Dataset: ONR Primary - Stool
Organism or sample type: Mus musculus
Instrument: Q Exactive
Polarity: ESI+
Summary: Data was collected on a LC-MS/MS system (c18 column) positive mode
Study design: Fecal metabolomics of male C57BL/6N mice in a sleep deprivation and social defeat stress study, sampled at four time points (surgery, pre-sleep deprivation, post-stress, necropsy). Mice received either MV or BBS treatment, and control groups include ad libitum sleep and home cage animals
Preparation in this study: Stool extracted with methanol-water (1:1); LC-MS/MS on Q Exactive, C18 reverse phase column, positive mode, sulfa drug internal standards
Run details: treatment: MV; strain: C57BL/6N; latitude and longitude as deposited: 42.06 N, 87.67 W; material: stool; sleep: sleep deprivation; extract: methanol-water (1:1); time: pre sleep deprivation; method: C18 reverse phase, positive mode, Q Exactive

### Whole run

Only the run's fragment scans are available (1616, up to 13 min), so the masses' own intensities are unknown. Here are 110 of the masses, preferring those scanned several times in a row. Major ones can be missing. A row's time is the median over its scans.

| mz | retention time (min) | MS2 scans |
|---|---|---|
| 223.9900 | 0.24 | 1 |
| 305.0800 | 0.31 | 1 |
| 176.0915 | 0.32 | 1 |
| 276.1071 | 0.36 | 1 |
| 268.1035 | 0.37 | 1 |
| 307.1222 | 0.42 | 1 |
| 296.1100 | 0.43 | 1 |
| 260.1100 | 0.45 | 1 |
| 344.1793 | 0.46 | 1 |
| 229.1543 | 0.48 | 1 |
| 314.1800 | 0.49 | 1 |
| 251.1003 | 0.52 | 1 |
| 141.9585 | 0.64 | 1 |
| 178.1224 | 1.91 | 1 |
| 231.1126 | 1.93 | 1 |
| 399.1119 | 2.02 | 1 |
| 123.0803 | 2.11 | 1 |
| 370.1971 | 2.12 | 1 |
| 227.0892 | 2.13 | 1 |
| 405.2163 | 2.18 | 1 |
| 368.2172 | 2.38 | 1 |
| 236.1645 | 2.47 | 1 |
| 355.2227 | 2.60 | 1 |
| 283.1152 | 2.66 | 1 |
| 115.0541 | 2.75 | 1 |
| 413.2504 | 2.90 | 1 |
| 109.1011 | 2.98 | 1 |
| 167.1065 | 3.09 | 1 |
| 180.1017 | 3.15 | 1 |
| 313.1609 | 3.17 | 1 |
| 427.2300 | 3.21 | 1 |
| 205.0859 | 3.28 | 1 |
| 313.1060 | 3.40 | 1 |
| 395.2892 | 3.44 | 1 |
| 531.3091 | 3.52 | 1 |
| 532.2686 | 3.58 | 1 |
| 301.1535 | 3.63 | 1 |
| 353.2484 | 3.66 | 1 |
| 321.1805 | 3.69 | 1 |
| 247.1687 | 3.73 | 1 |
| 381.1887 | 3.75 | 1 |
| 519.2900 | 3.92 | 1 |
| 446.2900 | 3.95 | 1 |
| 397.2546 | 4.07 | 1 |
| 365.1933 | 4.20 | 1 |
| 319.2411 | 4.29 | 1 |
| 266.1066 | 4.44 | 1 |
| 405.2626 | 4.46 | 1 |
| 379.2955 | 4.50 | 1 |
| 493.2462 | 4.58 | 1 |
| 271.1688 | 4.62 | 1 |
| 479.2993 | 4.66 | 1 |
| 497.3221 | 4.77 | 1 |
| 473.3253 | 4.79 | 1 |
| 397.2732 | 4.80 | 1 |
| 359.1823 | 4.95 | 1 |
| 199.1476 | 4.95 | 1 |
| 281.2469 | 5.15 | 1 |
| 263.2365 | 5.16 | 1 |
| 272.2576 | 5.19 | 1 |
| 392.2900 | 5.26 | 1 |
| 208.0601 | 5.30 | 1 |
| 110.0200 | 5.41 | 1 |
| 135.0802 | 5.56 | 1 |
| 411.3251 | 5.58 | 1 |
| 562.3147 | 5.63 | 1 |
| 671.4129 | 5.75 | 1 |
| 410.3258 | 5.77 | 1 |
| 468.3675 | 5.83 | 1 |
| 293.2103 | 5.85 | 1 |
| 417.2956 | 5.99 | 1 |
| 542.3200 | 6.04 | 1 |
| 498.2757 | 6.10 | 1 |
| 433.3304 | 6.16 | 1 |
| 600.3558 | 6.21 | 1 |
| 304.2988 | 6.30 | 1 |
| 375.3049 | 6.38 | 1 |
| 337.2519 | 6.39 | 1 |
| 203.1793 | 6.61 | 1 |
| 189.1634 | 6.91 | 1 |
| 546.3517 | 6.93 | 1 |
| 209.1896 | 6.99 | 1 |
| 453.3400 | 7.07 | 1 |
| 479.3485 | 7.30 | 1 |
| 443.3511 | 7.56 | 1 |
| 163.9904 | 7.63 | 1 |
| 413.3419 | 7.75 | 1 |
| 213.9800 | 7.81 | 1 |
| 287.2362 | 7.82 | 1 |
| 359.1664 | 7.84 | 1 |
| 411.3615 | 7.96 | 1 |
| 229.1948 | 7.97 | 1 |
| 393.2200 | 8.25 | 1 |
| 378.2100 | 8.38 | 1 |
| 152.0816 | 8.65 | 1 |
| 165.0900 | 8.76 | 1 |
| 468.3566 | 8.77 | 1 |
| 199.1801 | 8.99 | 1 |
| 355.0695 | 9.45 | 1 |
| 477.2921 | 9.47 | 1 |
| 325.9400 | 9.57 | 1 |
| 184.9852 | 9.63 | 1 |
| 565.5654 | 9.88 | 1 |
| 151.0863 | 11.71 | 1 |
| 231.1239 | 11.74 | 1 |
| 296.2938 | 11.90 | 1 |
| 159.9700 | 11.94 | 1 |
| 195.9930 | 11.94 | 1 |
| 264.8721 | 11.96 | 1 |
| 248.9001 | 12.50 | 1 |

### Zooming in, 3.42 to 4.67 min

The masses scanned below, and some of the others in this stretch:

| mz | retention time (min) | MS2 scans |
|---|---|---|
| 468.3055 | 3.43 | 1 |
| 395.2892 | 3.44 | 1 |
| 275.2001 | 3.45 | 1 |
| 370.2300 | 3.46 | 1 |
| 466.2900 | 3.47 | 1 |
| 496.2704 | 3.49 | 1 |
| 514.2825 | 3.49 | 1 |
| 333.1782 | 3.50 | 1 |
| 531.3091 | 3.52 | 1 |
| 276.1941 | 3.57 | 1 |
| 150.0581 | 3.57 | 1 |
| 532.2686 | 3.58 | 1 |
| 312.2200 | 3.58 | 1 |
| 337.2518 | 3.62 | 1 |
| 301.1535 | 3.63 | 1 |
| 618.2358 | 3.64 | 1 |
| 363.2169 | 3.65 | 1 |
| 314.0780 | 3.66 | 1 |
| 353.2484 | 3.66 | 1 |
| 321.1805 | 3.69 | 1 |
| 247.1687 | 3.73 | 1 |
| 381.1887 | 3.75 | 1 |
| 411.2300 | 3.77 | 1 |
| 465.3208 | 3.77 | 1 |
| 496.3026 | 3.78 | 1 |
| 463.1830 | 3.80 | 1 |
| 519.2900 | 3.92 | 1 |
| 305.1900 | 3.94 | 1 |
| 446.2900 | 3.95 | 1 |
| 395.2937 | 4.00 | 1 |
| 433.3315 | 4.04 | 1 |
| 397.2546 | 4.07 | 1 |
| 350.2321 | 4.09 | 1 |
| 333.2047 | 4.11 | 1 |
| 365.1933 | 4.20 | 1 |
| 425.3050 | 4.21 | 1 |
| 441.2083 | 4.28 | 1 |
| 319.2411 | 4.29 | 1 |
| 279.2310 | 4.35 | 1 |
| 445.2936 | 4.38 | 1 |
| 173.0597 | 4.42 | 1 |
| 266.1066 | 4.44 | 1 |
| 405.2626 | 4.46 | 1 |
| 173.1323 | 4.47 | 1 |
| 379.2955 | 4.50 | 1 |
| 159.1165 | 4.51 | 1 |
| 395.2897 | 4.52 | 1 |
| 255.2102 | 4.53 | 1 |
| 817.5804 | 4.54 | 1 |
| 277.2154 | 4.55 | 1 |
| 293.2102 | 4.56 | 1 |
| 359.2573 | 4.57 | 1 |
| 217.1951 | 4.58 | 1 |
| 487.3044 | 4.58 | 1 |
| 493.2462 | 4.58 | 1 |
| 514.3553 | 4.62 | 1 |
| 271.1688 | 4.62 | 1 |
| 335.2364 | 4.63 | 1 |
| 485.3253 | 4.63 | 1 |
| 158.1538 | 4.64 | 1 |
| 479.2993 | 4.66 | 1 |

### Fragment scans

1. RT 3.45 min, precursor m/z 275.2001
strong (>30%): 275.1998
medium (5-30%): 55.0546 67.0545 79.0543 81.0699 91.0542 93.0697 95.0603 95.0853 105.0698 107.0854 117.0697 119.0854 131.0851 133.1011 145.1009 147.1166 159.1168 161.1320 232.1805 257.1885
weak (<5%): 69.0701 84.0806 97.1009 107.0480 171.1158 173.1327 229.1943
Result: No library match. No confident formula. Neutral losses: CH2O2 to 229.1943. Fragments with one fitting formula: 173.1327 C13H17+, 161.1320 C12H17+, 159.1168 C12H15+, 147.1166 C11H15+, 145.1009 C11H13+, 133.1011 C10H13+, 131.0851 C10H11+, 119.0854 C9H11+, 117.0697 C9H9+, 107.0854 C8H11+, 105.0698 C8H9+, 97.1009 C7H13+, 95.0853 C7H11+, 93.0697 C7H9+, 91.0542 C7H7+, 84.0806 C5H10N+, 81.0699 C6H9+, 79.0543 C6H7+, 69.0701 C5H9+, 67.0545 C5H7+, 55.0546 C4H7+. Possible markers: 91.0542 (benzyl or tropylium).

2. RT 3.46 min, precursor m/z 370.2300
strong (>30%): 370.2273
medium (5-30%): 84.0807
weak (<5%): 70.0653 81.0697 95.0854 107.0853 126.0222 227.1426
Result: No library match. No confident formula. Fragments with one fitting formula: 107.0853 C8H11+, 95.0854 C7H11+, 84.0807 C5H10N+, 81.0697 C6H9+, 70.0653 C4H8N+. Possible markers: 84.0807 (lysine or pipecolate immonium), 70.0653 (proline immonium).

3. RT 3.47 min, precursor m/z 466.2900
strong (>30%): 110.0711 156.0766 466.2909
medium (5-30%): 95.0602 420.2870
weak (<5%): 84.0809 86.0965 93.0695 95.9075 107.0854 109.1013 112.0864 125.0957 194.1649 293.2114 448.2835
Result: Best ion formula, uncertain: C24H40N3O6+. Likely class: Carboxylic acids and derivatives.
Assigned peaks:
  84.0809 C5H10N+
  95.0602 C5H7N2+
  110.0711 C5H8N3+
  156.0766 C6H10N3O2+
  466.2909 C24H40N3O6+ precursor

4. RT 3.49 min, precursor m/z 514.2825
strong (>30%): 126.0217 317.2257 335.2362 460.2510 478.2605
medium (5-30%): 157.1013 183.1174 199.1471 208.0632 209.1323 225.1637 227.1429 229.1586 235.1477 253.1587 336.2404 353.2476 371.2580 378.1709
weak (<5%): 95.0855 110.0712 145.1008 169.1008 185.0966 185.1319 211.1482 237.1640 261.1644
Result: [M+H]+ of C26H43NO7S; best candidate, uncertain: 7-oxo-taurodeoxycholate, CC(CCC(=O)NCCS(=O)(=O)O)C1CCC2C3C(=O)CC4CC(O)CCC4(C)C3CC(O)C12C. Likely class: Steroids and steroid derivatives.
Assigned peaks:
  95.0855 C7H11+
  126.0217 C2H8NO3S+
  145.1008 C11H13+
  157.1013 C12H13+
  183.1174 C14H15+
  185.1319 C14H17+
  199.1471 C15H19+
  208.0632 C7H14NO4S+
  209.1323 C16H17+
  211.1482 C16H19+
  225.1637 C17H21+
  227.1429 C16H19O+
  229.1586 C16H21O+
  235.1477 C18H19+
  253.1587 C18H21O+
  261.1644 C20H21+
  317.2257 C24H29+
  335.2362 C24H31O+
  353.2476 C24H33O2+
  371.2580 C24H35O3+
  460.2510 C26H38NO4S+ (loss of 3 H2O)
  478.2605 C26H40NO5S+ (loss of 2 H2O)
Chance of each structure for C26H43NO7S [M+H]+:
  0.54 7-oxo-taurodeoxycholate, CC(CCC(=O)NCCS(=O)(=O)O)C1CCC2C3C(=O)CC4CC(O)CCC4(C)C3CC(O)C12C
  0.46 not listed

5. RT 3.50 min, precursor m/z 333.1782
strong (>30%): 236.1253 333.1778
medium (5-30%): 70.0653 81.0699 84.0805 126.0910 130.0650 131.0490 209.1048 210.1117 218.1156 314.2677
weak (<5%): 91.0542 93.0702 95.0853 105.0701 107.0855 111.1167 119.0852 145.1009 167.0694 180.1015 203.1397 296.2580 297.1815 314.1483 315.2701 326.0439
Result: C16H26N2NaO4+; most likely C16H26N2O4 as [M+Na]+. No structure assigned. A better scan would help confirm this.
Assigned peaks:
  70.0653 C4H8N+
  81.0699 C6H9+
  84.0805 C5H10N+
  91.0542 C7H7+
  93.0702 C7H9+
  95.0853 C7H11+
  105.0701 C8H9+
  107.0855 C8H11+
  111.1167 C8H15+
  119.0852 C9H11+
  126.0910 C7H12NO+
  130.0650 C9H8N+
  131.0490 C9H7O+
  145.1009 C11H13+ (loss of C5H13N2NaO4)
  167.0694 C9H11O3+ (loss of C7H15N2NaO)
  180.1015 C10H14NO2+ (loss of C6H12NNaO2)
  209.1048 C11H15NO3+•
  210.1117 C11H16NO3+ (loss of C5H10NNaO)
  218.1156 C11H17NNaO2+ (loss of C5H9NO2)
  236.1253 C11H19NNaO3+ (loss of C5H7NO)
  297.1815 C15H25N2O4+ (loss of CHNa)
  333.1778 C16H26N2NaO4+ precursor

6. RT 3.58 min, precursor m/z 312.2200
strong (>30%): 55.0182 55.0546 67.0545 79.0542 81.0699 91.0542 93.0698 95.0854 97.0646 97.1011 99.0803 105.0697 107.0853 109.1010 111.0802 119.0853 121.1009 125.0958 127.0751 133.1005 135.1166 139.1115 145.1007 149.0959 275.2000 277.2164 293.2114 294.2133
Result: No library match. No confident formula. Fragments with one fitting formula: 135.1166 C10H15+, 133.1005 C10H13+, 121.1009 C9H13+, 119.0853 C9H11+, 111.0802 C7H11O+, 109.1010 C8H13+, 107.0853 C8H11+, 105.0697 C8H9+, 99.0803 C6H11O+, 97.1011 C7H13+, 97.0646 C6H9O+, 95.0854 C7H11+, 93.0698 C7H9+, 91.0542 C7H7+, 81.0699 C6H9+, 79.0542 C6H7+, 67.0545 C5H7+, 55.0546 C4H7+, 55.0182 C3H3O+. Possible markers: 91.0542 (benzyl or tropylium).

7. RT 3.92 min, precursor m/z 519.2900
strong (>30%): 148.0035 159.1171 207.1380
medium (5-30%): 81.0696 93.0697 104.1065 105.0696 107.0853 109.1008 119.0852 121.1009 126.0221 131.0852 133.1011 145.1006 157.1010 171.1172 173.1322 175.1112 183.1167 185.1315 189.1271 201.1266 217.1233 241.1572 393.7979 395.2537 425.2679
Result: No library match. No confident formula. Fragments with one fitting formula: 173.1322 C13H17+, 171.1172 C13H15+, 159.1171 C12H15+, 157.1010 C12H13+, 145.1006 C11H13+, 133.1011 C10H13+, 131.0852 C10H11+, 121.1009 C9H13+, 119.0852 C9H11+, 109.1008 C8H13+, 107.0853 C8H11+, 105.0696 C8H9+, 104.1065 C5H14NO+, 93.0697 C7H9+, 81.0696 C6H9+.

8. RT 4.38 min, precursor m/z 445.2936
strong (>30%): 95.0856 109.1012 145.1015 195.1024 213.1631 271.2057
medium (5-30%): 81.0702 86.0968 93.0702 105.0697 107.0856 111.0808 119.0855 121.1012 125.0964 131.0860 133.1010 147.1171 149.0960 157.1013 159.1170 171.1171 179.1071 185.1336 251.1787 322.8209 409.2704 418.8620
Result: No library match. No confident formula. Fragments with one fitting formula: 171.1171 C13H15+, 159.1170 C12H15+, 157.1013 C12H13+, 149.0960 C10H13O+, 147.1171 C11H15+, 145.1015 C11H13+, 133.1010 C10H13+, 131.0860 C10H11+, 125.0964 C8H13O+, 121.1012 C9H13+, 119.0855 C9H11+, 111.0808 C7H11O+, 109.1012 C8H13+, 107.0856 C8H11+, 105.0697 C8H9+, 95.0856 C7H11+, 93.0702 C7H9+, 86.0968 C5H12N+, 81.0702 C6H9+. Possible markers: 86.0968 (leucine or isoleucine immonium).

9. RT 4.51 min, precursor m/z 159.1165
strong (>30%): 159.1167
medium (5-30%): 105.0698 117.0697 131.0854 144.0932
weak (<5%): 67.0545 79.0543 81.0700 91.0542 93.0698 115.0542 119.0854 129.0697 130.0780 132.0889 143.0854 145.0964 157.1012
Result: Composition C12H15+; not identified further. May be an in-source fragment.
Assigned peaks:
  67.0545 C5H7+ (loss of C7H8)
  79.0543 C6H7+ (loss of C6H8)
  81.0700 C6H9+ (loss of C6H6)
  91.0542 C7H7+ (loss of C5H8)
  93.0698 C7H9+ (loss of C5H6)
  105.0698 C8H9+ (loss of C4H6)
  115.0542 C9H7+ (loss of C3H8)
  117.0697 C9H9+ (loss of C3H6)
  119.0854 C9H11+ (loss of C3H4)
  129.0697 C10H9+ (loss of C2H6)
  130.0780 C10H10+•
  131.0854 C10H11+ (loss of C2H4)
  143.0854 C11H11+ (loss of CH4)
  144.0932 C11H12+•
  159.1167 C12H15+ precursor

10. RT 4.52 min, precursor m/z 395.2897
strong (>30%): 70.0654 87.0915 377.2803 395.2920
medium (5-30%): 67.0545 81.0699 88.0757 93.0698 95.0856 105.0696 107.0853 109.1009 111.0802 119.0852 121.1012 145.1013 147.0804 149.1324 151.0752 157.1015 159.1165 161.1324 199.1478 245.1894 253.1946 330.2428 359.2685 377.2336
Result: Composition C22H39N2O4+; not identified further.
Assigned peaks:
  67.0545 C5H7+
  70.0654 C4H8N+
  81.0699 C6H9+
  87.0915 C4H11N2+
  88.0757 C4H10NO+
  93.0698 C7H9+
  95.0856 C7H11+
  105.0696 C8H9+
  107.0853 C8H11+
  109.1009 C8H13+
  111.0802 C7H11O+
  119.0852 C9H11+
  121.1012 C9H13+
  145.1013 C11H13+
  147.0804 C10H11O+
  149.1324 C11H17+
  151.0752 C9H11O2+
  157.1015 C12H13+
  159.1165 C12H15+
  161.1324 C12H17+
  199.1478 C15H19+
  245.1894 C17H25O+ (loss of C5H14N2O3)
  253.1946 C19H25+
  330.2428 C21H32NO2+
  359.2685 C22H35N2O2+ (loss of 2 H2O)
  377.2803 C22H37N2O3+ (loss of H2O)
  395.2920 C22H39N2O4+ precursor

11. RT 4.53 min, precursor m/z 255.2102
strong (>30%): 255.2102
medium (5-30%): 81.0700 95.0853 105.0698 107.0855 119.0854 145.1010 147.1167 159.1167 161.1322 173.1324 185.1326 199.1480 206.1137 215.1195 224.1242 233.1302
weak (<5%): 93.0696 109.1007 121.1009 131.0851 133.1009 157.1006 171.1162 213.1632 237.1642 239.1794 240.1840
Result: Composition C19H27+; not identified further.
Assigned peaks:
  81.0700 C6H9+ (loss of C13H18)
  93.0696 C7H9+ (loss of C12H18)
  95.0853 C7H11+ (loss of C12H16)
  105.0698 C8H9+ (loss of C11H18)
  107.0855 C8H11+ (loss of C11H16)
  109.1007 C8H13+ (loss of C11H14)
  119.0854 C9H11+ (loss of C10H16)
  121.1009 C9H13+ (loss of C10H14)
  131.0851 C10H11+ (loss of C9H16)
  133.1009 C10H13+ (loss of C9H14)
  145.1010 C11H13+ (loss of C8H14)
  147.1167 C11H15+ (loss of C8H12)
  157.1006 C12H13+ (loss of C7H14)
  159.1167 C12H15+ (loss of C7H12)
  161.1322 C12H17+ (loss of C7H10)
  171.1162 C13H15+ (loss of C6H12)
  173.1324 C13H17+ (loss of C6H10)
  185.1326 C14H17+ (loss of C5H10)
  199.1480 C15H19+ (loss of C4H8)
  213.1632 C16H21+ (loss of C3H6)
  239.1794 C18H23+ (loss of CH4)
  255.2102 C19H27+ precursor
Chance of each structure:
  0.17 Androsterone, CC12CCC3C(CCC4CC(O)CCC43C)C1CCC2=O as [M+H-2H2O]+
  0.16 CC12CCCC1C1=CC=C3C=CCCC3(C)C1CC2 as [M+H]+
  0.67 not listed

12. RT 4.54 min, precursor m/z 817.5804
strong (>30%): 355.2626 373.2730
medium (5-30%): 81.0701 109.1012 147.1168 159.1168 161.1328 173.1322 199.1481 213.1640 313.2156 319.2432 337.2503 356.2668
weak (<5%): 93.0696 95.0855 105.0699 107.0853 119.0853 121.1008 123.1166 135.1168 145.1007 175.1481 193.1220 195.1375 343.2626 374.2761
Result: Composition C48H81O10+; not identified further. Likely class: Steroids and steroid derivatives.
Assigned peaks:
  81.0701 C6H9+
  109.1012 C8H13+
  147.1168 C11H15+
  159.1168 C12H15+
  161.1328 C12H17+
  173.1322 C13H17+
  199.1481 C15H19+
  213.1640 C16H21+
  313.2156 C21H29O2+
  355.2626 C24H35O2+
  373.2730 C24H37O3+

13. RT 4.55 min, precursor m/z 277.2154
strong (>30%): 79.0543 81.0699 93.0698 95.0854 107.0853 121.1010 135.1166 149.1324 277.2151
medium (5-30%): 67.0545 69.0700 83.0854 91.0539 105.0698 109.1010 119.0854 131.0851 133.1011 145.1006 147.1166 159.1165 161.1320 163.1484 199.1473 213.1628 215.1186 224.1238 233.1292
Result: Composition C18H29O2+; not identified further.
Assigned peaks:
  67.0545 C5H7+
  69.0700 C5H9+
  79.0543 C6H7+ (loss of C12H22O2)
  81.0699 C6H9+ (loss of C12H20O2)
  83.0854 C6H11+ (loss of C12H18O2)
  91.0539 C7H7+ (loss of C11H22O2)
  93.0698 C7H9+ (loss of C11H20O2)
  95.0854 C7H11+ (loss of C11H18O2)
  105.0698 C8H9+ (loss of C10H20O2)
  107.0853 C8H11+ (loss of C10H18O2)
  109.1010 C8H13+ (loss of C10H16O2)
  119.0854 C9H11+ (loss of C9H18O2)
  121.1010 C9H13+ (loss of C9H16O2)
  131.0851 C10H11+ (loss of C8H18O2)
  133.1011 C10H13+ (loss of C8H16O2)
  135.1166 C10H15+ (loss of C8H14O2)
  145.1006 C11H13+ (loss of C7H16O2)
  147.1166 C11H15+ (loss of C7H14O2)
  149.1324 C11H17+ (loss of C7H12O2)
  159.1165 C12H15+ (loss of C6H14O2)
  161.1320 C12H17+ (loss of C6H12O2)
  163.1484 C12H19+ (loss of C6H10O2)
  199.1473 C15H19+
  213.1628 C16H21+
  277.2151 C18H29O2+ precursor

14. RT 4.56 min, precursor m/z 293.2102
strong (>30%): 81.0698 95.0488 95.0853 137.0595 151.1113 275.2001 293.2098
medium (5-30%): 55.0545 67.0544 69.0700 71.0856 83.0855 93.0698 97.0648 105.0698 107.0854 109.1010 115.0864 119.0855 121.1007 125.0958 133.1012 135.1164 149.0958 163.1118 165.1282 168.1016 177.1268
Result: Composition C18H29O3+; not identified further.
Assigned peaks:
  55.0545 C4H7+
  67.0544 C5H7+
  69.0700 C5H9+
  71.0856 C5H11+
  81.0698 C6H9+
  83.0855 C6H11+
  93.0698 C7H9+
  95.0488 C6H7O+ (loss of C12H22O2)
  95.0853 C7H11+ (loss of C11H18O3)
  97.0648 C6H9O+ (loss of C12H20O2)
  105.0698 C8H9+ (loss of C10H20O3)
  107.0854 C8H11+ (loss of C10H18O3)
  109.1010 C8H13+ (loss of C10H16O3)
  119.0855 C9H11+ (loss of C9H18O3)
  121.1007 C9H13+ (loss of C9H16O3)
  125.0958 C8H13O+ (loss of C10H16O2)
  133.1012 C10H13+ (loss of C8H16O3)
  135.1164 C10H15+ (loss of C8H14O3)
  137.0595 C8H9O2+ (loss of C10H20O)
  149.0958 C10H13O+ (loss of C8H16O2)
  151.1113 C10H15O+ (loss of C8H14O2)
  163.1118 C11H15O+ (loss of C7H14O2)
  177.1268 C12H17O+ (loss of C6H12O2)
  275.2001 C18H27O2+ (loss of H2O)
  293.2098 C18H29O3+ precursor

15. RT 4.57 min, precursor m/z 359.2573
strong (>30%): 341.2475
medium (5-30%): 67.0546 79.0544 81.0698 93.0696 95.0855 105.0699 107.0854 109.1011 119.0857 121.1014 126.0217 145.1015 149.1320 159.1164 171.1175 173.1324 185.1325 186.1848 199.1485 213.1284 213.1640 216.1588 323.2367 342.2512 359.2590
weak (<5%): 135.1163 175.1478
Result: Composition C23H35O3+; not identified further.
Assigned peaks:
  67.0546 C5H7+
  79.0544 C6H7+
  81.0698 C6H9+
  93.0696 C7H9+
  95.0855 C7H11+
  105.0699 C8H9+
  107.0854 C8H11+
  109.1011 C8H13+
  119.0857 C9H11+
  121.1014 C9H13+
  135.1163 C10H15+
  145.1015 C11H13+
  149.1320 C11H17+
  159.1164 C12H15+
  171.1175 C13H15+ (loss of C10H20O3)
  173.1324 C13H17+ (loss of C10H18O3)
  175.1478 C13H19+ (loss of C10H16O3)
  185.1325 C14H17+ (loss of C9H18O3)
  199.1485 C15H19+ (loss of C8H16O3)
  213.1640 C16H21+ (loss of C7H14O3)
  323.2367 C23H31O+ (loss of 2 H2O)
  341.2475 C23H33O2+ (loss of H2O)
  359.2590 C23H35O3+ precursor
Chance of each structure:
  0.06 Norcholic acid, CC(CC(=O)O)C1CCC2C3C(O)CC4CC(O)CCC4(C)C3CC(O)C12C as [M+H-2H2O]+
  0.05 CC12CCCCC1CCC1C2CC(O)C2(C)C(C3=CC(=O)OC3)CCC12 as [M+H]+
  0.89 not listed

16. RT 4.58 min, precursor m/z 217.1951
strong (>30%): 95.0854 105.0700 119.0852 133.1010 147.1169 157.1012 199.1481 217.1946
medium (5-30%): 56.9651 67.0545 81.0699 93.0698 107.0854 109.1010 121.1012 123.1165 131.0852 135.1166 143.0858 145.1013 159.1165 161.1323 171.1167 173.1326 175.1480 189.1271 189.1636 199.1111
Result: Composition C16H25+; not identified further.
Assigned peaks:
  67.0545 C5H7+ (loss of C11H18)
  81.0699 C6H9+ (loss of C10H16)
  93.0698 C7H9+ (loss of C9H16)
  95.0854 C7H11+ (loss of C9H14)
  105.0700 C8H9+ (loss of C8H16)
  107.0854 C8H11+ (loss of C8H14)
  109.1010 C8H13+ (loss of C8H12)
  119.0852 C9H11+ (loss of C7H14)
  121.1012 C9H13+ (loss of C7H12)
  123.1165 C9H15+ (loss of C7H10)
  131.0852 C10H11+ (loss of C6H14)
  133.1010 C10H13+ (loss of C6H12)
  135.1166 C10H15+ (loss of C6H10)
  145.1013 C11H13+ (loss of C5H12)
  147.1169 C11H15+ (loss of C5H10)
  159.1165 C12H15+ (loss of C4H10)
  161.1323 C12H17+ (loss of C4H8)
  173.1326 C13H17+ (loss of C3H8)
  175.1480 C13H19+ (loss of C3H6)
  189.1636 C14H21+ (loss of C2H4)
  217.1946 C16H25+ precursor

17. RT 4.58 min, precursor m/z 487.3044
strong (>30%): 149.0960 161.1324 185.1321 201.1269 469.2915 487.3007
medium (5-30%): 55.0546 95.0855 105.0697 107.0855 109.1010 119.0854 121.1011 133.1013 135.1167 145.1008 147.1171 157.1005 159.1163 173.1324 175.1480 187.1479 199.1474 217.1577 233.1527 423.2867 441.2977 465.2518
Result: Composition C29H43O6+; not identified further.
Assigned peaks:
  55.0546 C4H7+
  95.0855 C7H11+
  105.0697 C8H9+
  107.0855 C8H11+
  109.1010 C8H13+
  119.0854 C9H11+
  121.1011 C9H13+
  133.1013 C10H13+
  135.1167 C10H15+
  145.1008 C11H13+
  147.1171 C11H15+
  149.0960 C10H13O+
  157.1005 C12H13+
  159.1163 C12H15+
  161.1324 C12H17+
  173.1324 C13H17+
  175.1480 C13H19+
  185.1321 C14H17+
  187.1479 C14H19+
  199.1474 C15H19+
  201.1269 C14H17O+
  217.1577 C15H21O+
  233.1527 C15H21O2+
  441.2977 C28H41O4+ (loss of CH2O2)
  487.3007 C29H43O6+ precursor

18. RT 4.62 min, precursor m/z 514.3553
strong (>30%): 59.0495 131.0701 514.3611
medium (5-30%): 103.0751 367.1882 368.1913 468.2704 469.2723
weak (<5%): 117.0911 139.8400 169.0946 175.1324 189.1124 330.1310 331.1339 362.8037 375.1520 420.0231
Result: C24H52NO10+; most likely C24H48O10 as [M+NH4]+. No structure assigned.
Assigned peaks:
  59.0495 C3H7O+
  103.0751 C5H11O2+
  117.0911 C6H13O2+
  131.0701 C6H11O3+
  514.3611 C24H52NO10+ precursor
Chance of each structure for C24H48O10 [M+NH4]+:
  0.16 CC(O)COC(C)COC(C)COC(C)COC(C)COC(C)COC(C)COC(C)C(=O)O (in silico)
  0.08 CC(O)COC(C)COC(C)COC(C)C(=O)OC(C)COC(C)COC(C)COC(C)CO
  0.04 CC(O)COC(C)COC(C)COC(C)COC(C)COC(C)COC(C)COCCC(=O)O
  0.72 not listed

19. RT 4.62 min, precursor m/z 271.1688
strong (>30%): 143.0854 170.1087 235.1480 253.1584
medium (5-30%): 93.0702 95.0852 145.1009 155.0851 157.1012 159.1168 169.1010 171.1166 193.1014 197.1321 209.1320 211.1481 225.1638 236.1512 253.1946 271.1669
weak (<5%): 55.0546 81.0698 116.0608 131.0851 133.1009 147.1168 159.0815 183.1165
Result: Composition C18H23O2+; not identified further.
Assigned peaks:
  55.0546 C4H7+
  81.0698 C6H9+ (loss of C12H14O2)
  93.0702 C7H9+ (loss of C11H14O2)
  95.0852 C7H11+ (loss of C11H12O2)
  131.0851 C10H11+ (loss of C8H12O2)
  133.1009 C10H13+ (loss of C8H10O2)
  143.0854 C11H11+ (loss of C7H12O2)
  145.1009 C11H13+ (loss of C7H10O2)
  147.1168 C11H15+ (loss of C7H8O2)
  155.0851 C12H11+ (loss of C6H12O2)
  157.1012 C12H13+ (loss of C6H10O2)
  159.1168 C12H15+ (loss of C6H8O2)
  169.1010 C13H13+ (loss of C5H10O2)
  170.1087 C13H14+•
  171.1166 C13H15+ (loss of C5H8O2)
  183.1165 C14H15+ (loss of C4H8O2)
  193.1014 C15H13+
  197.1321 C15H17+ (loss of C3H6O2)
  209.1320 C16H17+ (loss of C2H6O2)
  211.1481 C16H19+ (loss of C2H4O2)
  225.1638 C17H21+ (loss of CH2O2)
  235.1480 C18H19+ (loss of 2 H2O)
  253.1584 C18H21O+ (loss of H2O)
  271.1669 C18H23O2+ precursor

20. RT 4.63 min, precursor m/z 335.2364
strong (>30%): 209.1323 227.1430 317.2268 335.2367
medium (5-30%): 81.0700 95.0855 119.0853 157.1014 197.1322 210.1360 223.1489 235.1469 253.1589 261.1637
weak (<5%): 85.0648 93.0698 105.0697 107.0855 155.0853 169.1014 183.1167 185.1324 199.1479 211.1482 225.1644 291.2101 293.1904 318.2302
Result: Best ion formula, uncertain: C24H31O+.
Assigned peaks:
  81.0700 C6H9+
  85.0648 C5H9O+
  93.0698 C7H9+
  95.0855 C7H11+
  105.0697 C8H9+
  107.0855 C8H11+
  119.0853 C9H11+
  155.0853 C12H11+ (loss of C12H20O)
  157.1014 C12H13+ (loss of C12H18O)
  169.1014 C13H13+ (loss of C11H18O)
  183.1167 C14H15+ (loss of C10H16O)
  185.1324 C14H17+ (loss of C10H14O)
  197.1322 C15H17+ (loss of C9H14O)
  199.1479 C15H19+ (loss of C9H12O)
  209.1323 C16H17+ (loss of C8H14O)
  211.1482 C16H19+ (loss of C8H12O)
  225.1644 C17H21+ (loss of C7H10O)
  227.1430 C16H19O+ (loss of C8H12)
  235.1469 C18H19+ (loss of C6H12O)
  253.1589 C18H21O+ (loss of C6H10)
  261.1637 C20H21+ (loss of C4H10O)
  291.2101 C22H27+ (loss of C2H4O)
  293.1904 C21H25O+ (loss of C3H6)
  317.2268 C24H29+ (loss of H2O)
  335.2367 C24H31O+ precursor

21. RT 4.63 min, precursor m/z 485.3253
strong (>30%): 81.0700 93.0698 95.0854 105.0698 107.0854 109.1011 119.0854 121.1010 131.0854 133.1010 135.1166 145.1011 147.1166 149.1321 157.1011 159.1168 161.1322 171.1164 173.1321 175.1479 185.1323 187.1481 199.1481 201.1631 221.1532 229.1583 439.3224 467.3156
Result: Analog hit: Asiatic Acid | CC1CCC2(C(=O)O)CCC3(C)C(=CCC4C5(C)CC(O)C(O)C(C)(CO)C5CCC43C)C2C1C | [M+H-H2O]+ | delta +13.9793 | +O -H2. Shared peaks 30, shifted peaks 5. Ion formula C30H45O5+. Most simply CH2 oxidized to a carbonyl, position undetermined. The formula is firmer than the structure.
Assigned peaks:
  81.0700 C6H9+
  93.0698 C7H9+
  95.0854 C7H11+
  105.0698 C8H9+
  107.0854 C8H11+
  109.1011 C8H13+
  119.0854 C9H11+
  121.1010 C9H13+
  131.0854 C10H11+
  133.1010 C10H13+
  135.1166 C10H15+
  145.1011 C11H13+
  147.1166 C11H15+
  149.1321 C11H17+
  157.1011 C12H13+
  159.1168 C12H15+
  161.1322 C12H17+
  171.1164 C13H15+
  173.1321 C13H17+
  175.1479 C13H19+
  187.1481 C14H19+
  199.1481 C15H19+
  201.1631 C15H21+
  229.1583 C16H21O+
  467.3156 C30H43O4+ (loss of H2O)

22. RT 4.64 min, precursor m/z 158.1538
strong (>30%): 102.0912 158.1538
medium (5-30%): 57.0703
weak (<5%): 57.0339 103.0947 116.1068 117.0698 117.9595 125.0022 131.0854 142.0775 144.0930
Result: C9H20NO+; most likely C9H19NO as [M+H]+. No structure assigned.
Assigned peaks:
  57.0703 C4H9+ (loss of C5H11NO)
  102.0912 C5H12NO+ (loss of C4H8)
  158.1538 C9H20NO+ precursor

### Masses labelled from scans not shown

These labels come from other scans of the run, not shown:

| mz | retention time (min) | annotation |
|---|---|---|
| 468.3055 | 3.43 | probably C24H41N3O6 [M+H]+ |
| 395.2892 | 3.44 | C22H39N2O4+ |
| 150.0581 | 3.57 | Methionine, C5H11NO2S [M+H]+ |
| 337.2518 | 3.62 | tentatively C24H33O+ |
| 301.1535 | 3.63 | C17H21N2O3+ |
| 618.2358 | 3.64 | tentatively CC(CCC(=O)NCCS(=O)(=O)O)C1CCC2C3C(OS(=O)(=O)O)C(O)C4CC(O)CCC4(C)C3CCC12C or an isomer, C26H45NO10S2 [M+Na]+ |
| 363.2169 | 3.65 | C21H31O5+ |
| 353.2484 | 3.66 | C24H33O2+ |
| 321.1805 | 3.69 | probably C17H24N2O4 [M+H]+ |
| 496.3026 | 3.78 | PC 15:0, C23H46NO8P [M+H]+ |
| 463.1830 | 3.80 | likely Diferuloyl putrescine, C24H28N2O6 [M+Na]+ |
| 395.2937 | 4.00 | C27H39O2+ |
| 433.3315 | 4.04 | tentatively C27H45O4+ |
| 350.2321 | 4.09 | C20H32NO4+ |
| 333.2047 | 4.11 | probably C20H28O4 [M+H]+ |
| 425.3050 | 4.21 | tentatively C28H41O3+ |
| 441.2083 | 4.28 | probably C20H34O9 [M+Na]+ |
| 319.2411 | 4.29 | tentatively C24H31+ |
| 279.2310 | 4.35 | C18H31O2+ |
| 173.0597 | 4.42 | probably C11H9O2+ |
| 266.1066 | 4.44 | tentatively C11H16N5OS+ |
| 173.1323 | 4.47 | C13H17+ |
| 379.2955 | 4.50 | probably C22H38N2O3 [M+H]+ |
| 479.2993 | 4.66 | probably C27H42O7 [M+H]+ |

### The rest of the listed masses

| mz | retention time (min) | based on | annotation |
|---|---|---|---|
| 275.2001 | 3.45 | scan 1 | unknown |
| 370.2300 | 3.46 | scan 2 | unknown |
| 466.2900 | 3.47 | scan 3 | tentatively C24H40N3O6+ |
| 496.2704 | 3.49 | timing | probably [M+H-H2O]+ of the molecule that gives 514.2825 (tentatively 7-oxo-taurodeoxycholate) |
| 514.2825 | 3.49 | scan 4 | tentatively 7-oxo-taurodeoxycholate, C26H43NO7S [M+H]+ |
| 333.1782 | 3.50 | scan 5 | probably C16H26N2O4 [M+Na]+ |
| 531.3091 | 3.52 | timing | probably [M+NH4]+ of the molecule that gives 514.2825 (tentatively 7-oxo-taurodeoxycholate) |
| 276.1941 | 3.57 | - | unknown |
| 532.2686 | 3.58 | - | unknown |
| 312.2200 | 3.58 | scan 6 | unknown |
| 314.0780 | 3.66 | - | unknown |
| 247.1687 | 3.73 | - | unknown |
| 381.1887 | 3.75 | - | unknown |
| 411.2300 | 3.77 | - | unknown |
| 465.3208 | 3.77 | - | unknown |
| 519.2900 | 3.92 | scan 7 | unknown |
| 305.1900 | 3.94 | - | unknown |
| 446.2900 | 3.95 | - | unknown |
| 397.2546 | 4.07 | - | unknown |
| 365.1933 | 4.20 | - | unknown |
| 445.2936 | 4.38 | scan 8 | unknown |
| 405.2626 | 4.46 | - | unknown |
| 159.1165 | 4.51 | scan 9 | C12H15+ |
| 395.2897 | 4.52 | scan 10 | C22H39N2O4+ |
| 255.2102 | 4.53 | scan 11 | C19H27+ |
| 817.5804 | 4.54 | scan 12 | C48H81O10+ |
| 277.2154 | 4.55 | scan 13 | C18H29O2+ |
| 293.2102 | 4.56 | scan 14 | C18H29O3+ |
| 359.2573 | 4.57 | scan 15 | C23H35O3+ |
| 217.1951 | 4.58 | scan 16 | C16H25+ |
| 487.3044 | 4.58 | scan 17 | C29H43O6+ |
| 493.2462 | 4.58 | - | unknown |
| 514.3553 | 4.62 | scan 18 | probably C24H48O10 [M+NH4]+ |
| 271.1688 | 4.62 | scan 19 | C18H23O2+ |
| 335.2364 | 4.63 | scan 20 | tentatively C24H31O+ |
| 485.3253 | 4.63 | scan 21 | C30H45O5+ |
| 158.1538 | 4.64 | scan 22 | probably C9H19NO [M+H]+ |

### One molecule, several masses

- At 3.49 min, 3 masses probably come from one molecule, tentatively 7-oxo-taurodeoxycholate (C26H43NO7S): 514.2825 [M+H]+, 531.3091 [M+NH4]+ and 496.2704 [M+H-H2O]+.